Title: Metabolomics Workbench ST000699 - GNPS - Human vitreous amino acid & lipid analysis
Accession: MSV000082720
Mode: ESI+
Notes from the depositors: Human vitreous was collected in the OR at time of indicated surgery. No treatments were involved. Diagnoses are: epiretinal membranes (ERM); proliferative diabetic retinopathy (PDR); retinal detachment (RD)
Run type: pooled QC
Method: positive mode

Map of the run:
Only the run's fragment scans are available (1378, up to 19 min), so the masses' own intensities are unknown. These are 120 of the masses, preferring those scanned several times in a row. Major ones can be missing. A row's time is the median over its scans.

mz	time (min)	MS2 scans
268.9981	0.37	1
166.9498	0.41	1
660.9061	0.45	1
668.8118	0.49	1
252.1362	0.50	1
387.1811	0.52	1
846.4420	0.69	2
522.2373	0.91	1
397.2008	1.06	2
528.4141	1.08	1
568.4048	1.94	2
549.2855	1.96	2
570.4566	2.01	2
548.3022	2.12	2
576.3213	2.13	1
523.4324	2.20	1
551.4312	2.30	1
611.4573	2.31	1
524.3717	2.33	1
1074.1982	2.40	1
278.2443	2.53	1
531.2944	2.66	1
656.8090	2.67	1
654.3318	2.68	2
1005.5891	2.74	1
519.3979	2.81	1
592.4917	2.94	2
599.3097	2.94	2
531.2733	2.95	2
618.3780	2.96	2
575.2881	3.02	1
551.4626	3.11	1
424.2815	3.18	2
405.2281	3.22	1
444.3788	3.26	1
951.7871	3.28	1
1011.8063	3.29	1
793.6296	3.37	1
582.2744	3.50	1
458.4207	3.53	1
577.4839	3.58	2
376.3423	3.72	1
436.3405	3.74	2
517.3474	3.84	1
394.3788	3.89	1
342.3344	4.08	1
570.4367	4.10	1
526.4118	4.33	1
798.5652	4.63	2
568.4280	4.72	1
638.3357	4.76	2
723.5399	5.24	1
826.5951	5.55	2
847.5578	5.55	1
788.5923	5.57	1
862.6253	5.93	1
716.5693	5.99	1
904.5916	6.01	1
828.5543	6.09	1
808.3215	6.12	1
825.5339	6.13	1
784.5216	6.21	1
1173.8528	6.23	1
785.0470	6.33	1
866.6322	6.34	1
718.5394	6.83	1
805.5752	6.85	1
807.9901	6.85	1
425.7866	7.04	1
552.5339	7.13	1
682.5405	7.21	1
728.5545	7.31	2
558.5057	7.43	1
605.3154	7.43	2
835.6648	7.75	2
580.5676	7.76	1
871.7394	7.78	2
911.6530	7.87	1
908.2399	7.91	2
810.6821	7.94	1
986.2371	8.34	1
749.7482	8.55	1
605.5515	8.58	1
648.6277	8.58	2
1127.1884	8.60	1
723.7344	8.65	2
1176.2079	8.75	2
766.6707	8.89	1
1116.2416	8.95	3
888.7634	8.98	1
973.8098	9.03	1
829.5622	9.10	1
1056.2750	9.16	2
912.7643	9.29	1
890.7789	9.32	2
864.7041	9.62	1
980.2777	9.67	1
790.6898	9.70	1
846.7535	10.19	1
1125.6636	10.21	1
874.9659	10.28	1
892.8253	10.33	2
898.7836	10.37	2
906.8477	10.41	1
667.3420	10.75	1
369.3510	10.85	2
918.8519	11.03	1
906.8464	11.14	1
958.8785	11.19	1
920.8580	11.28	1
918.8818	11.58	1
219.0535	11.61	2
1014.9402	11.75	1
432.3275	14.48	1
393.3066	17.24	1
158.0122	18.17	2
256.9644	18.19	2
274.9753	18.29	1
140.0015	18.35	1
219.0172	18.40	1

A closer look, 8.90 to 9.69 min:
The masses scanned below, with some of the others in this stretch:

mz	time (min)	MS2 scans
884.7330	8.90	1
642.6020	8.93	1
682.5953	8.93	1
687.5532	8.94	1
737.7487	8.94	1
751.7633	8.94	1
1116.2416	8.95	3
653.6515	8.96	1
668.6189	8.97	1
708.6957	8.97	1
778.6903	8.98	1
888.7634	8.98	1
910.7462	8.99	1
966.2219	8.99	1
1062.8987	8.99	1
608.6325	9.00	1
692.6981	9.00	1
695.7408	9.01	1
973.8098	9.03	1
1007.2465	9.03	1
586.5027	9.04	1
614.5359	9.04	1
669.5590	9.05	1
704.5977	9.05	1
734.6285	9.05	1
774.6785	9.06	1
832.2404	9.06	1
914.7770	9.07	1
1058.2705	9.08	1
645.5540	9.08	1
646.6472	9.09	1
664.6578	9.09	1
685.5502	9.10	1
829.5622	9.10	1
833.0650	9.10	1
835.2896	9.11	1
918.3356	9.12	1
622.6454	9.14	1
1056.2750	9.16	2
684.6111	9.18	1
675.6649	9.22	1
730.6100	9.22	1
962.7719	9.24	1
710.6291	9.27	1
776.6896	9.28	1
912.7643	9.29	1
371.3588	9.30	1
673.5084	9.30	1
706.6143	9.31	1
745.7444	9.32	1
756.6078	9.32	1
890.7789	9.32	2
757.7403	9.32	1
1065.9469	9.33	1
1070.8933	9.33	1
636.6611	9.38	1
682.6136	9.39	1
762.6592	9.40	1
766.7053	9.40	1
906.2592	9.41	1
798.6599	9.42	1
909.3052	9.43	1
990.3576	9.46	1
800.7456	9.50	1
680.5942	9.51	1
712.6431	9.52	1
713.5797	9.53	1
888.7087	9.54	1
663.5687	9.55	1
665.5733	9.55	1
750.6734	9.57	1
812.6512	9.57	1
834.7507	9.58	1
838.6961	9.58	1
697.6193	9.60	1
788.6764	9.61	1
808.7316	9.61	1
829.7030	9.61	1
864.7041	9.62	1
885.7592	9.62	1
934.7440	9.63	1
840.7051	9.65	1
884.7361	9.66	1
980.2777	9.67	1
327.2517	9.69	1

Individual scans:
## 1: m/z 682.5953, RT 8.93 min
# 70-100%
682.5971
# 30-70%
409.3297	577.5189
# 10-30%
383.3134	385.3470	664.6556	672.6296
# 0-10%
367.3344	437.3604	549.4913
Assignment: Lipid: TG 38:1 (C41H76O6, [M+NH4]+). Sum composition; the individual chains are not resolved.
Peak formulas, by exact mass: 367.3344 = C27H43+; 409.3297 = C25H45O4+; 437.3604 = C27H49O4+; 577.5189 = C37H69O4+; 682.5971 = precursor

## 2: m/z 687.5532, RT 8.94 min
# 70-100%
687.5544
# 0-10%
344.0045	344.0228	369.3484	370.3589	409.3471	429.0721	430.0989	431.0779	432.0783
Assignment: Elutes with scan 1, and the two masses fit one molecule, C41H76O6, as [M+NH4]+ there and [M+Na]+ here. The ion is then C41H76NaO6+.

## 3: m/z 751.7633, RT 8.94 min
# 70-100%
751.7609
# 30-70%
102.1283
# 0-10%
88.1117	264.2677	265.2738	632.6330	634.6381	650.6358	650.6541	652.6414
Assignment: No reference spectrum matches. Tentative formulas, best first: C48H99N2O3+, score 0.33. Fragments with one fitting formula: 102.1283 C6H16N+.

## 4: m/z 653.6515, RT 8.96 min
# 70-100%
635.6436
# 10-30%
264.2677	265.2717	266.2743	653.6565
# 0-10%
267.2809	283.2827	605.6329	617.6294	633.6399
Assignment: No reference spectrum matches. Tentative formulas, best first: C41H85N2O3+, score 0.84. If right, neutral C41H84N2O3, [M+H]+. Assuming C41H85N2O3+: fragment formulas: 635.6436 C41H83N2O2+, 605.6329 C40H81N2O+, 264.2677 C18H34N+. Mass differences fit H2O to 635.6436.

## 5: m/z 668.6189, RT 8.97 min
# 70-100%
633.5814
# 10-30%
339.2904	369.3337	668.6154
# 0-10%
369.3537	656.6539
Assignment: Likely formula C41H78O5 ([M+NH4]+, ion C41H82NO5+). (p = 0.92). Likely class: Glycerolipids. A better scan would help confirm this.
Peak formulas, by exact mass: 339.2904 = C21H39O3+; 633.5814 = C41H77O4+; 668.6154 = precursor

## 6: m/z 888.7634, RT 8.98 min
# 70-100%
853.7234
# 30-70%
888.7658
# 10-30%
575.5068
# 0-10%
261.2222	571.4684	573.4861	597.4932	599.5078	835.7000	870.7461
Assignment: Best ion formula, uncertain: C55H102NO7+. A better scan would help confirm this.

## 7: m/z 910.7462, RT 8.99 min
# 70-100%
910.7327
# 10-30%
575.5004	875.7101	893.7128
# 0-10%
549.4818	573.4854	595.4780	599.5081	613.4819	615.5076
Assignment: Likely formula C57H96O7 ([M+NH4]+, ion C57H100NO7+). (p = 0.93). Likely class: Glycerolipids.
Peak formulas, by exact mass: 573.4854 = C37H65O4+; 599.5081 = C39H67O4+; 613.4819 = C39H65O5+; 875.7101 = C57H95O6+

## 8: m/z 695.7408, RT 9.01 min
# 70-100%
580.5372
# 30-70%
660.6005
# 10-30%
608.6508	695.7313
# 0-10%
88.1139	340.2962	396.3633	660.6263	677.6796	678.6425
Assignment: Likely inorganic or metal-containing ion. (p = 0.80)

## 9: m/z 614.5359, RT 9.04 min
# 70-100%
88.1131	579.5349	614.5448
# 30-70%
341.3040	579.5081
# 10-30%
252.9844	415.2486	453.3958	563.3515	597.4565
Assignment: Best ion formula, uncertain: C36H72NO6+.

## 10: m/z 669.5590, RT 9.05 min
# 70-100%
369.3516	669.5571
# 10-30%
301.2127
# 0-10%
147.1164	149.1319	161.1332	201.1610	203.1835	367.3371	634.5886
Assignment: [M+H]+ of C47H72O2; a weak lead is CC(C=CC1=C(C)CCCC1(C)C)=CC=CC(C)=CC(=O)OC1CCC2(C)C(=CCC3C2CCC2(C)C(C(C)CCCC(C)C)CCC32)C1 or something close to it. (p = 0.50).
Chance of each structure for C47H72O2 [M+H]+: CC(C=CC1=C(C)CCCC1(C)C)=CC=CC(C)=CC(=O)OC1CCC2(C)C(=CCC3C2CCC2(C)C(C(C)CCCC(C)C)CCC32)C1, p=0.26; CC(C=CC1=C(C)CCCC1(C)C)=CC=CC(C)=CC(=O)OC1CCC2(C)C(=CCC3C4CC(C(C)CCCC(C)C)CC4(C)CCC32)C1, p=0.11; something else, p=0.63
Peak formulas, by exact mass: 147.1164 = C11H15+; 161.1332 = C12H17+; 367.3371 = C27H43+; 369.3516 = C27H45+; 669.5571 = precursor

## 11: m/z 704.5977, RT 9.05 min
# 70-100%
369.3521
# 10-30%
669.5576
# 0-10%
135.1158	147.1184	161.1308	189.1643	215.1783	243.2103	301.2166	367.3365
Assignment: [M+NH4]+ of CE 20:5;O, C47H74O3. (p = 0.94).
Peak formulas, by exact mass: 301.2166 = C20H29O2+; 367.3365 = C27H43+; 369.3521 = C27H45+; 669.5576 = C47H73O2+

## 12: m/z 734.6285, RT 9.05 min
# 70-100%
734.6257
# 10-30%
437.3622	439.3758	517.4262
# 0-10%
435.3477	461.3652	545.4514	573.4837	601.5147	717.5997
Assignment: Level 3: TG 42:3 | C45H80O6 | [M+NH4]+.
Peak formulas, by exact mass: 435.3477 = C27H47O4+; 437.3622 = C27H49O4+; 461.3652 = C29H49O4+; 517.4262 = C33H57O4+; 717.5997 = C45H81O6+; 734.6257 = precursor

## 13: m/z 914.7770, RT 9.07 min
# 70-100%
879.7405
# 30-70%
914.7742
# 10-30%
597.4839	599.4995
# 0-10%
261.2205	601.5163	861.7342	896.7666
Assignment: Best ion formula, uncertain: C57H104NO7+.
Peak formulas, by exact mass: 601.5163 = C39H69O4+; 879.7405 = C57H99O6+; 914.7742 = precursor

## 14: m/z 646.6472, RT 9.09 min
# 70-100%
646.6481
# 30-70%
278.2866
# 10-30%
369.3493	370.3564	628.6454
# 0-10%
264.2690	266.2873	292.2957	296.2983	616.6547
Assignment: Best ion formula, uncertain: C43H84NO2+. A better scan would help confirm this.

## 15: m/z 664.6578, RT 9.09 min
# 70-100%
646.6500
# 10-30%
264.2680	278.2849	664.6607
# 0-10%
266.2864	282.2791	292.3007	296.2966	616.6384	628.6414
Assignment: Likely formula C43H85NO3 ([M+H]+, ion C43H86NO3+). (p = 0.99). Likely class: Sphingolipids.
Peak formulas, by exact mass: 264.2680 = C18H34N+; 278.2849 = C19H36N+; 296.2966 = C19H38NO+; 628.6414 = C43H82NO+; 646.6500 = C43H84NO2+; 664.6607 = precursor

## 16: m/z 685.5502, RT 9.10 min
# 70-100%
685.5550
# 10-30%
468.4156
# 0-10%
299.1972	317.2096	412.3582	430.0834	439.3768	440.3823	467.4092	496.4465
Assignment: Best ion formula, uncertain: C45H74NaO3+. This ion alone may not settle the call.

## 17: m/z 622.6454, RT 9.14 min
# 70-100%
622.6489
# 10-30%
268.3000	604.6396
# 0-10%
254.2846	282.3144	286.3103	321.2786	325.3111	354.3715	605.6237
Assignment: Likely formula C41H83NO2 ([M+H]+, ion C41H84NO2+). (p = 0.97). Likely class: Fatty Acyls.
Chance of each structure for C41H83NO2 [M+H]+: CCCCCCCCCCCCCCCCCCCCCCC(=O)NC(C)C(O)CCCCCCCCCCCCCCC (in silico), p=0.19; something else, p=0.81
Peak formulas, by exact mass: 268.3000 = C18H38N+; 282.3144 = C19H40N+; 286.3103 = C18H40NO+; 325.3111 = C21H41O2+; 354.3715 = C23H48NO+; 604.6396 = C41H82NO+; 605.6237 = C41H81O2+; 622.6489 = precursor

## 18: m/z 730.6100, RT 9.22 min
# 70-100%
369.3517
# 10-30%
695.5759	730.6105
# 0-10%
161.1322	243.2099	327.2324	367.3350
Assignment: Probably CE 22:6;O, C49H76O3, as [M+NH4]+. (p = 0.85).
Peak formulas, by exact mass: 369.3517 = C27H45+; 695.5759 = C49H75O2+; 730.6105 = precursor

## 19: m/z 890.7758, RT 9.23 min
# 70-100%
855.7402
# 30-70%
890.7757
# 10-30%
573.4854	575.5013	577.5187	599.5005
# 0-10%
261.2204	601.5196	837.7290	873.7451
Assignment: Likely formula C55H100O7 ([M+NH4]+, ion C55H104NO7+). (p = 0.99). Likely class: Glycerolipids.
Peak formulas, by exact mass: 573.4854 = C37H65O4+; 575.5013 = C37H67O4+; 577.5187 = C37H69O4+; 601.5196 = C39H69O4+; 837.7290 = C55H97O5+; 855.7402 = C55H99O6+; 890.7757 = precursor

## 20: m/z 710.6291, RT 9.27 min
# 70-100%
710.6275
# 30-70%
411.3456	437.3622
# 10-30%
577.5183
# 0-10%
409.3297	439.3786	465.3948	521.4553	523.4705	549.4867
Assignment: Level 3: TG 40:1 | C43H80O6 | [M+NH4]+.
Peak formulas, by exact mass: 409.3297 = C25H45O4+; 411.3456 = C25H47O4+; 437.3622 = C27H49O4+; 439.3786 = C27H51O4+; 465.3948 = C29H53O4+; 521.4553 = C33H61O4+; 523.4705 = C33H63O4+; 549.4867 = C35H65O4+; 577.5183 = C37H69O4+; 710.6275 = precursor

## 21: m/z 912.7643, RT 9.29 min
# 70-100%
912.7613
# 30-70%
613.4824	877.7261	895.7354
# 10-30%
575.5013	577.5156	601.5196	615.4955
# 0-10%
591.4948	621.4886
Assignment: Best ion formula, uncertain: C57H102NO7+.
Peak formulas, by exact mass: 575.5013 = C37H67O4+; 601.5196 = C39H69O4+; 613.4824 = C39H65O5+; 615.4955 = C39H67O5+; 877.7261 = C57H97O6+; 895.7354 = C57H99O7+; 912.7613 = precursor

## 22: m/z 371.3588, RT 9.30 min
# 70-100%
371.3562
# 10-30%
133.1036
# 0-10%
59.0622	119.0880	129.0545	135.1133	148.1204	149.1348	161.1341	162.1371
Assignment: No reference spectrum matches. Formula: undetermined.

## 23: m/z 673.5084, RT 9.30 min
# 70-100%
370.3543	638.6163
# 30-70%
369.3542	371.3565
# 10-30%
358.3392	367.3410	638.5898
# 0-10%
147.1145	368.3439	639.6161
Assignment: Likely inorganic or metal-containing ion. A better scan would help confirm this. (p = 0.77)

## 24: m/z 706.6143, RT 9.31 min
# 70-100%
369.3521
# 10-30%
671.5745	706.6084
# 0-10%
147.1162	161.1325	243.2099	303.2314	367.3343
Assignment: [M+NH4]+ of CE 20:4;O, C47H76O3. (p = 0.99).
Peak formulas, by exact mass: 367.3343 = C27H43+; 369.3521 = C27H45+; 671.5745 = C47H75O2+; 706.6084 = precursor

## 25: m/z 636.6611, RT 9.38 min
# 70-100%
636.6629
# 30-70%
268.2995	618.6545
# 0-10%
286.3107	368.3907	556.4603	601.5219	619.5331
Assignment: [M+H]+ of C42H85NO2; a weak lead is N-[(2S,3R)-3-hydroxyoctadecan-2-yl]tetracosanamide, CCCCCCCCCCCCCCCCCCCCCCCC(=O)NC(C)C(O)CCCCCCCCCCCCCCC or something close to it. (p = 0.53).
Peak formulas, by exact mass: 268.2995 = C18H38N+; 286.3107 = C18H40NO+; 368.3907 = C24H50NO+; 618.6545 = C42H84NO+; 636.6629 = precursor

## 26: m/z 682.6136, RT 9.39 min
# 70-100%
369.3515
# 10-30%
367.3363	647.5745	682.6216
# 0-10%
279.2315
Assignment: [M+NH4]+ of CE 18:2;O, C45H76O3. (p = 0.96).
Peak formulas, by exact mass: 367.3363 = C27H43+; 369.3515 = C27H45+; 647.5745 = C45H75O2+; 682.6216 = precursor

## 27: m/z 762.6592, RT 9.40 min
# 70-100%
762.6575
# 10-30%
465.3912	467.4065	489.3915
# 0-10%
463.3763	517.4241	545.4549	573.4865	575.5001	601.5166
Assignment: Level 3: TG 44:3 | C47H84O6 | [M+NH4]+.
Peak formulas, by exact mass: 463.3763 = C29H51O4+; 489.3915 = C31H53O4+; 517.4241 = C33H57O4+; 545.4549 = C35H61O4+; 573.4865 = C37H65O4+; 601.5166 = C39H69O4+; 762.6575 = precursor

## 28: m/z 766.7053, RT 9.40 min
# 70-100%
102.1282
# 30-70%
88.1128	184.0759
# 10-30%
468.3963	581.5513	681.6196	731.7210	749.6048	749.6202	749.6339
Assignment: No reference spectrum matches. Formula: undetermined. Fragments with one fitting formula: 102.1282 C6H16N+, 88.1128 C5H14N+.

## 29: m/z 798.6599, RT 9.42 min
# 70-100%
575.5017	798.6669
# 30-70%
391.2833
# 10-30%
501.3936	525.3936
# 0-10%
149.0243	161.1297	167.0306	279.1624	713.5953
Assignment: Best ion formula, uncertain: C50H88NO6+.
Peak formulas, by exact mass: 149.0243 = C8H5O3+; 391.2833 = C24H39O4+; 501.3936 = C32H53O4+; 525.3936 = C34H53O4+; 575.5017 = C37H67O4+; 798.6669 = precursor

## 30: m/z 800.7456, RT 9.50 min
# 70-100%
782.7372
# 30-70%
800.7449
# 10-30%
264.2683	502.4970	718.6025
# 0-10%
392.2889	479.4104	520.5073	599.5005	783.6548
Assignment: Likely formula C52H97NO4 ([M+H]+, ion C52H98NO4+). (p = 0.90).
Chance of each structure for C52H97NO4 [M+H]+: CCCCCC=CCC=CCCCCCCCC(=O)OCC(NC(=O)CCCCCCCCCCCCCCC)C(O)C=CCCCCCCCCCCCCC (in silico), p=0.18; something else, p=0.82
Peak formulas, by exact mass: 264.2683 = C18H34N+; 502.4970 = C34H64NO+; 520.5073 = C34H66NO2+; 782.7372 = C52H96NO3+; 800.7449 = precursor

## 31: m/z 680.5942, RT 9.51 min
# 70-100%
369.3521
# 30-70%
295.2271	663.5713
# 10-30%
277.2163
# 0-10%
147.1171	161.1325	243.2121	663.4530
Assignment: Likely formula C45H74O3 ([M+NH4]+, ion C45H78NO3+). (p = 1.00). Likely class: Steroids and steroid derivatives.
Chance of each structure for C45H74O3 [M+NH4]+: CCCCCc1oc(CCCCCCC(=O)OC2CCC3(C)C(=CCC4C3CCC3(C)C(C(C)CCCC(C)C)CCC43)C2)c(C)c1C, p=0.14; CCCc1oc(CCCCCCCCC(=O)OC2CCC3(C)C(=CCC4C3CCC3(C)C(C(C)CCCC(C)C)CCC43)C2)c(C)c1C, p=0.10; something else, p=0.76
Peak formulas, by exact mass: 277.2163 = C18H29O2+; 295.2271 = C18H31O3+; 369.3521 = C27H45+; 663.5713 = C45H75O3+

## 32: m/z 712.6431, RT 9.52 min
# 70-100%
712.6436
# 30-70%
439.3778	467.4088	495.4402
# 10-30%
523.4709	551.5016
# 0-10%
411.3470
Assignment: triacylglycerol; TG 40:0; C43H82O6; [M+NH4]+. Sum composition; the individual chains are not resolved.
Peak formulas, by exact mass: 411.3470 = C25H47O4+; 439.3778 = C27H51O4+; 467.4088 = C29H55O4+; 495.4402 = C31H59O4+; 523.4709 = C33H63O4+; 551.5016 = C35H67O4+; 712.6436 = precursor

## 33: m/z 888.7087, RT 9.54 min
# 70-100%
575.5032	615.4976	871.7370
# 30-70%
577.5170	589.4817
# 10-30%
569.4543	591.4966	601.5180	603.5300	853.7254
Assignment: Ion formula C57H94NO6+; adduct and structure open. (p = 0.98). Likely class: Glycerolipids.
Peak formulas, by exact mass: 569.4543 = C37H61O4+; 575.5032 = C37H67O4+; 577.5170 = C37H69O4+; 589.4817 = C37H65O5+; 591.4966 = C37H67O5+; 601.5180 = C39H69O4+; 615.4976 = C39H67O5+

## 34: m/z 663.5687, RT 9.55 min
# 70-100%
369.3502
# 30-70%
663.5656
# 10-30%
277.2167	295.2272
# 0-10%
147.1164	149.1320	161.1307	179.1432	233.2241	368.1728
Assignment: Elutes with scan 31, and together they fit one molecule, C45H74O3, as [M+NH4]+ there and [M+H]+ here. Going by this scan only: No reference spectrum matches. Tentative formulas, best first: C40H75N2O5+, score 0.14.

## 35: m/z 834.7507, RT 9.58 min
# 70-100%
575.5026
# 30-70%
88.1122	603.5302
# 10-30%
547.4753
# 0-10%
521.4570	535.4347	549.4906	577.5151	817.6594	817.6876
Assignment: Ion formula C52H100NO6+; adduct and structure open. (p = 0.92). Likely class: Glycerolipids.
Peak formulas, by exact mass: 535.4347 = C33H59O5+; 547.4753 = C35H63O4+; 549.4906 = C35H65O4+; 575.5026 = C37H67O4+

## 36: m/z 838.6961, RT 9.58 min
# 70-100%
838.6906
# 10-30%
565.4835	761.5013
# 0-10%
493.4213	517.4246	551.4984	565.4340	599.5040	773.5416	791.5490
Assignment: Elutes with scan 30, and the two masses fit one molecule, C52H97NO4, as [M+H]+ there and [M+K]+ here. Going by this scan only: Best ion formula, uncertain: C53H92NO6+. A better scan would help confirm this. (p = 0.72).
Peak formulas, by exact mass: 517.4246 = C33H57O4+; 565.4340 = C33H59NO6+•; 565.4835 = C35H65O5+; 599.5040 = C39H67O4+; 838.6906 = precursor

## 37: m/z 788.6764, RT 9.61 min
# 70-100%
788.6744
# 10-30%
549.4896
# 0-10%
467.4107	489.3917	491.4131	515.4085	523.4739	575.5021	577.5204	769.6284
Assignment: Level 3: TG 46:4 | C49H86O6 | [M+NH4]+.
Peak formulas, by exact mass: 467.4107 = C29H55O4+; 489.3917 = C31H53O4+; 491.4131 = C31H55O4+; 515.4085 = C33H55O4+; 523.4739 = C33H63O4+; 549.4896 = C35H65O4+; 575.5021 = C37H67O4+; 577.5204 = C37H69O4+; 788.6744 = precursor

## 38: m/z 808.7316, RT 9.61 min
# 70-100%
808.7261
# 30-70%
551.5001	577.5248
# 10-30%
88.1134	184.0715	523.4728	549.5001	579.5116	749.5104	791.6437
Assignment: Best ion formula, uncertain: C50H98NO6+. A better scan would help confirm this.

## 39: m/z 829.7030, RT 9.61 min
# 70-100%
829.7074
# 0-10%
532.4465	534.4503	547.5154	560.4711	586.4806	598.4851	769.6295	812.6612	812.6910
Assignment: Best ion formula, uncertain: C51H93N2O6+. This ion alone may not settle the call. (p = 0.71).
Peak formulas, by exact mass: 534.4503 = C33H60NO4+; 547.5154 = C39H65N+•; 560.4711 = C35H62NO4+; 586.4806 = C37H64NO4+; 598.4851 = C38H64NO4+; 829.7074 = precursor

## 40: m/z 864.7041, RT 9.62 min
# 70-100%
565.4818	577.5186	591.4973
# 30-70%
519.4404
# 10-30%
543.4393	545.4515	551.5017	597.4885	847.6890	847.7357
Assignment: Best ion formula, uncertain: C55H94NO6+.
Peak formulas, by exact mass: 519.4404 = C33H59O4+; 543.4393 = C35H59O4+; 551.5017 = C35H67O4+; 565.4818 = C35H65O5+; 577.5186 = C37H69O4+; 591.4973 = C37H67O5+; 597.4885 = C39H65O4+

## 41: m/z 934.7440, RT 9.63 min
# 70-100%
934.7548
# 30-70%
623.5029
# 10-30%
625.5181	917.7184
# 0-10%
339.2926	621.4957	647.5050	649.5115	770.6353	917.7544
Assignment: Likely formula C59H96O7 ([M+NH4]+, ion C59H100NO7+). (p = 0.87). Likely class: Glycerolipids.
Peak formulas, by exact mass: 623.5029 = C41H67O4+; 625.5181 = C41H69O4+; 647.5050 = C43H67O4+; 770.6353 = C48H84NO6+; 917.7184 = C59H97O7+; 917.7544 = C59H99NO6+•; 934.7548 = precursor

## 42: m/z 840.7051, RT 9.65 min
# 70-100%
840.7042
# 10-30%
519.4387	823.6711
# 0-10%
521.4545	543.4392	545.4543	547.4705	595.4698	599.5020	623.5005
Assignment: Ion formula C53H94NO6+; adduct and structure open. (p = 0.96). Likely class: Glycerolipids.
Peak formulas, by exact mass: 519.4387 = C33H59O4+; 521.4545 = C33H61O4+; 543.4392 = C35H59O4+; 545.4543 = C35H61O4+; 547.4705 = C35H63O4+; 595.4698 = C39H63O4+; 599.5020 = C39H67O4+; 623.5005 = C41H67O4+; 840.7042 = precursor

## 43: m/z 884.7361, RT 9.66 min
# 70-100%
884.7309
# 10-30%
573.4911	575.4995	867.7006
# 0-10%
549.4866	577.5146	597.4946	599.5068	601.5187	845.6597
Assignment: Ion formula C55H98NO7+; adduct and structure open.

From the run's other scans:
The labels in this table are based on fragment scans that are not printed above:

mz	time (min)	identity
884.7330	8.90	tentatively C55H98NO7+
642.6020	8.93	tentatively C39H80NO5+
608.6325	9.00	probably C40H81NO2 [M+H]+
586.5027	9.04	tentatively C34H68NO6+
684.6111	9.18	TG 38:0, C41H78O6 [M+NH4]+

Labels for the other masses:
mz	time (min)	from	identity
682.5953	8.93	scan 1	TG 38:1, C41H76O6 [M+NH4]+
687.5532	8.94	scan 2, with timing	probably [M+Na]+ of the molecule that gives 682.5953 (TG 38:1)
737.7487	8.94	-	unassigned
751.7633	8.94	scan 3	unassigned
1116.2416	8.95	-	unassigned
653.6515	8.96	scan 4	unassigned
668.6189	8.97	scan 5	probably C41H78O5 [M+NH4]+
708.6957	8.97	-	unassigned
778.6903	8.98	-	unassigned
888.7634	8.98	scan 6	tentatively C55H102NO7+
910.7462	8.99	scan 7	probably C57H96O7 [M+NH4]+
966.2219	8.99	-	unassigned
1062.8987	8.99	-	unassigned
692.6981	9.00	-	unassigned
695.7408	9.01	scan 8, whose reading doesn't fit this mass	unassigned
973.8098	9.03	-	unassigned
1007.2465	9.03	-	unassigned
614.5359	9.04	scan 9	tentatively C36H72NO6+
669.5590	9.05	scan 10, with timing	tentatively CC(C=CC1=C(C)CCCC1(C)C)=CC=CC(C)=CC(=O)OC1CCC2(C)C(=CCC3C2CCC2(C)C(C(C)CCCC(C)C)CCC32)C1 or an isomer, C47H72O2 [M+H]+, though it may just be [M+H-H2O]+ of the molecule that gives 704.5977 (CE 20:5;O)
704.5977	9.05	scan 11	CE 20:5;O, C47H74O3 [M+NH4]+
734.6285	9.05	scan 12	TG 42:3, C45H80O6 [M+NH4]+
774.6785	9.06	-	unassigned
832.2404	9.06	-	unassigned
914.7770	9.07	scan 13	tentatively C57H104NO7+
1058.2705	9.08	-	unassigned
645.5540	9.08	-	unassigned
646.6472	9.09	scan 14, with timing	probably [M+H-H2O]+ of the molecule that gives 664.6578 (C43H85NO3)
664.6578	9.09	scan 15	probably C43H85NO3 [M+H]+
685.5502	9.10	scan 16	tentatively C45H74NaO3+
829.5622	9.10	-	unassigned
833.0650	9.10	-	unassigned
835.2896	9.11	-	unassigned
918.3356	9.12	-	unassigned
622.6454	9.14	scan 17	probably C41H83NO2 [M+H]+
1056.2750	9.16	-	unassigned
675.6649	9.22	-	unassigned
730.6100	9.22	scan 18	likely CE 22:6;O, C49H76O3 [M+NH4]+
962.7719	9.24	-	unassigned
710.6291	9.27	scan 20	TG 40:1, C43H80O6 [M+NH4]+
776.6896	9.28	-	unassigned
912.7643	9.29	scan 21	tentatively C57H102NO7+
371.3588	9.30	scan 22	unassigned
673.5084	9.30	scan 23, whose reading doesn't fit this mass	unassigned
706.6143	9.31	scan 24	CE 20:4;O, C47H76O3 [M+NH4]+
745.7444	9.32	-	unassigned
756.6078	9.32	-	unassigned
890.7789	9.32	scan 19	probably C55H100O7 [M+NH4]+
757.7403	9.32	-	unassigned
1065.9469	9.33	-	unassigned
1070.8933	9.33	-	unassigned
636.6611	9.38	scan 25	tentatively N-[(2S,3R)-3-hydroxyoctadecan-2-yl]tetracosanamide or an isomer, C42H85NO2 [M+H]+
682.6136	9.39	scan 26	CE 18:2;O, C45H76O3 [M+NH4]+
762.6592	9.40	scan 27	TG 44:3, C47H84O6 [M+NH4]+
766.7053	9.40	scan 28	unassigned
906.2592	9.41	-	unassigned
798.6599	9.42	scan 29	tentatively C50H88NO6+
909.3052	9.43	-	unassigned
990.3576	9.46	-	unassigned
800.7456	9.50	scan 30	probably C52H97NO4 [M+H]+
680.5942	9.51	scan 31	probably C45H74O3 [M+NH4]+
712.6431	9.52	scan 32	TG 40:0, C43H82O6 [M+NH4]+
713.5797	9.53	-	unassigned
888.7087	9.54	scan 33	C57H94NO6+
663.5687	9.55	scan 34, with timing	probably [M+H]+ of the molecule that gives 680.5942 (C45H74O3)
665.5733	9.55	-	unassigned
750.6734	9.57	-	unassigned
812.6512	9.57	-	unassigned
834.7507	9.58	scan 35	C52H100NO6+
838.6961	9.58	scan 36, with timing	tentatively C53H92NO6+, though it may just be [M+K]+ of the molecule that gives 800.7456 (C52H97NO4)
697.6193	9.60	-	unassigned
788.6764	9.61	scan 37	TG 46:4, C49H86O6 [M+NH4]+
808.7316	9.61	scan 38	tentatively C50H98NO6+
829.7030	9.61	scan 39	tentatively C51H93N2O6+
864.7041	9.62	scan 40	tentatively C55H94NO6+
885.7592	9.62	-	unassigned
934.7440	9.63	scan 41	probably C59H96O7 [M+NH4]+
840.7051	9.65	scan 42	C53H94NO6+
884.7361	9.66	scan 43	probably C55H98NO7+
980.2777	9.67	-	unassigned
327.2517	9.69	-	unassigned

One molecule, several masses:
- At 8.93 min, 2 masses probably come from one molecule, TG 38:1 (C41H76O6): 682.5953 [M+NH4]+ and 687.5532 [M+Na]+.
- At 9.09 min, 2 masses probably come from one molecule, C43H85NO3: 664.6578 [M+H]+ and 646.6472 [M+H-H2O]+.
- At 9.51 min, 2 masses probably come from one molecule, C45H74O3: 680.5942 [M+NH4]+ and 663.5687 [M+H]+.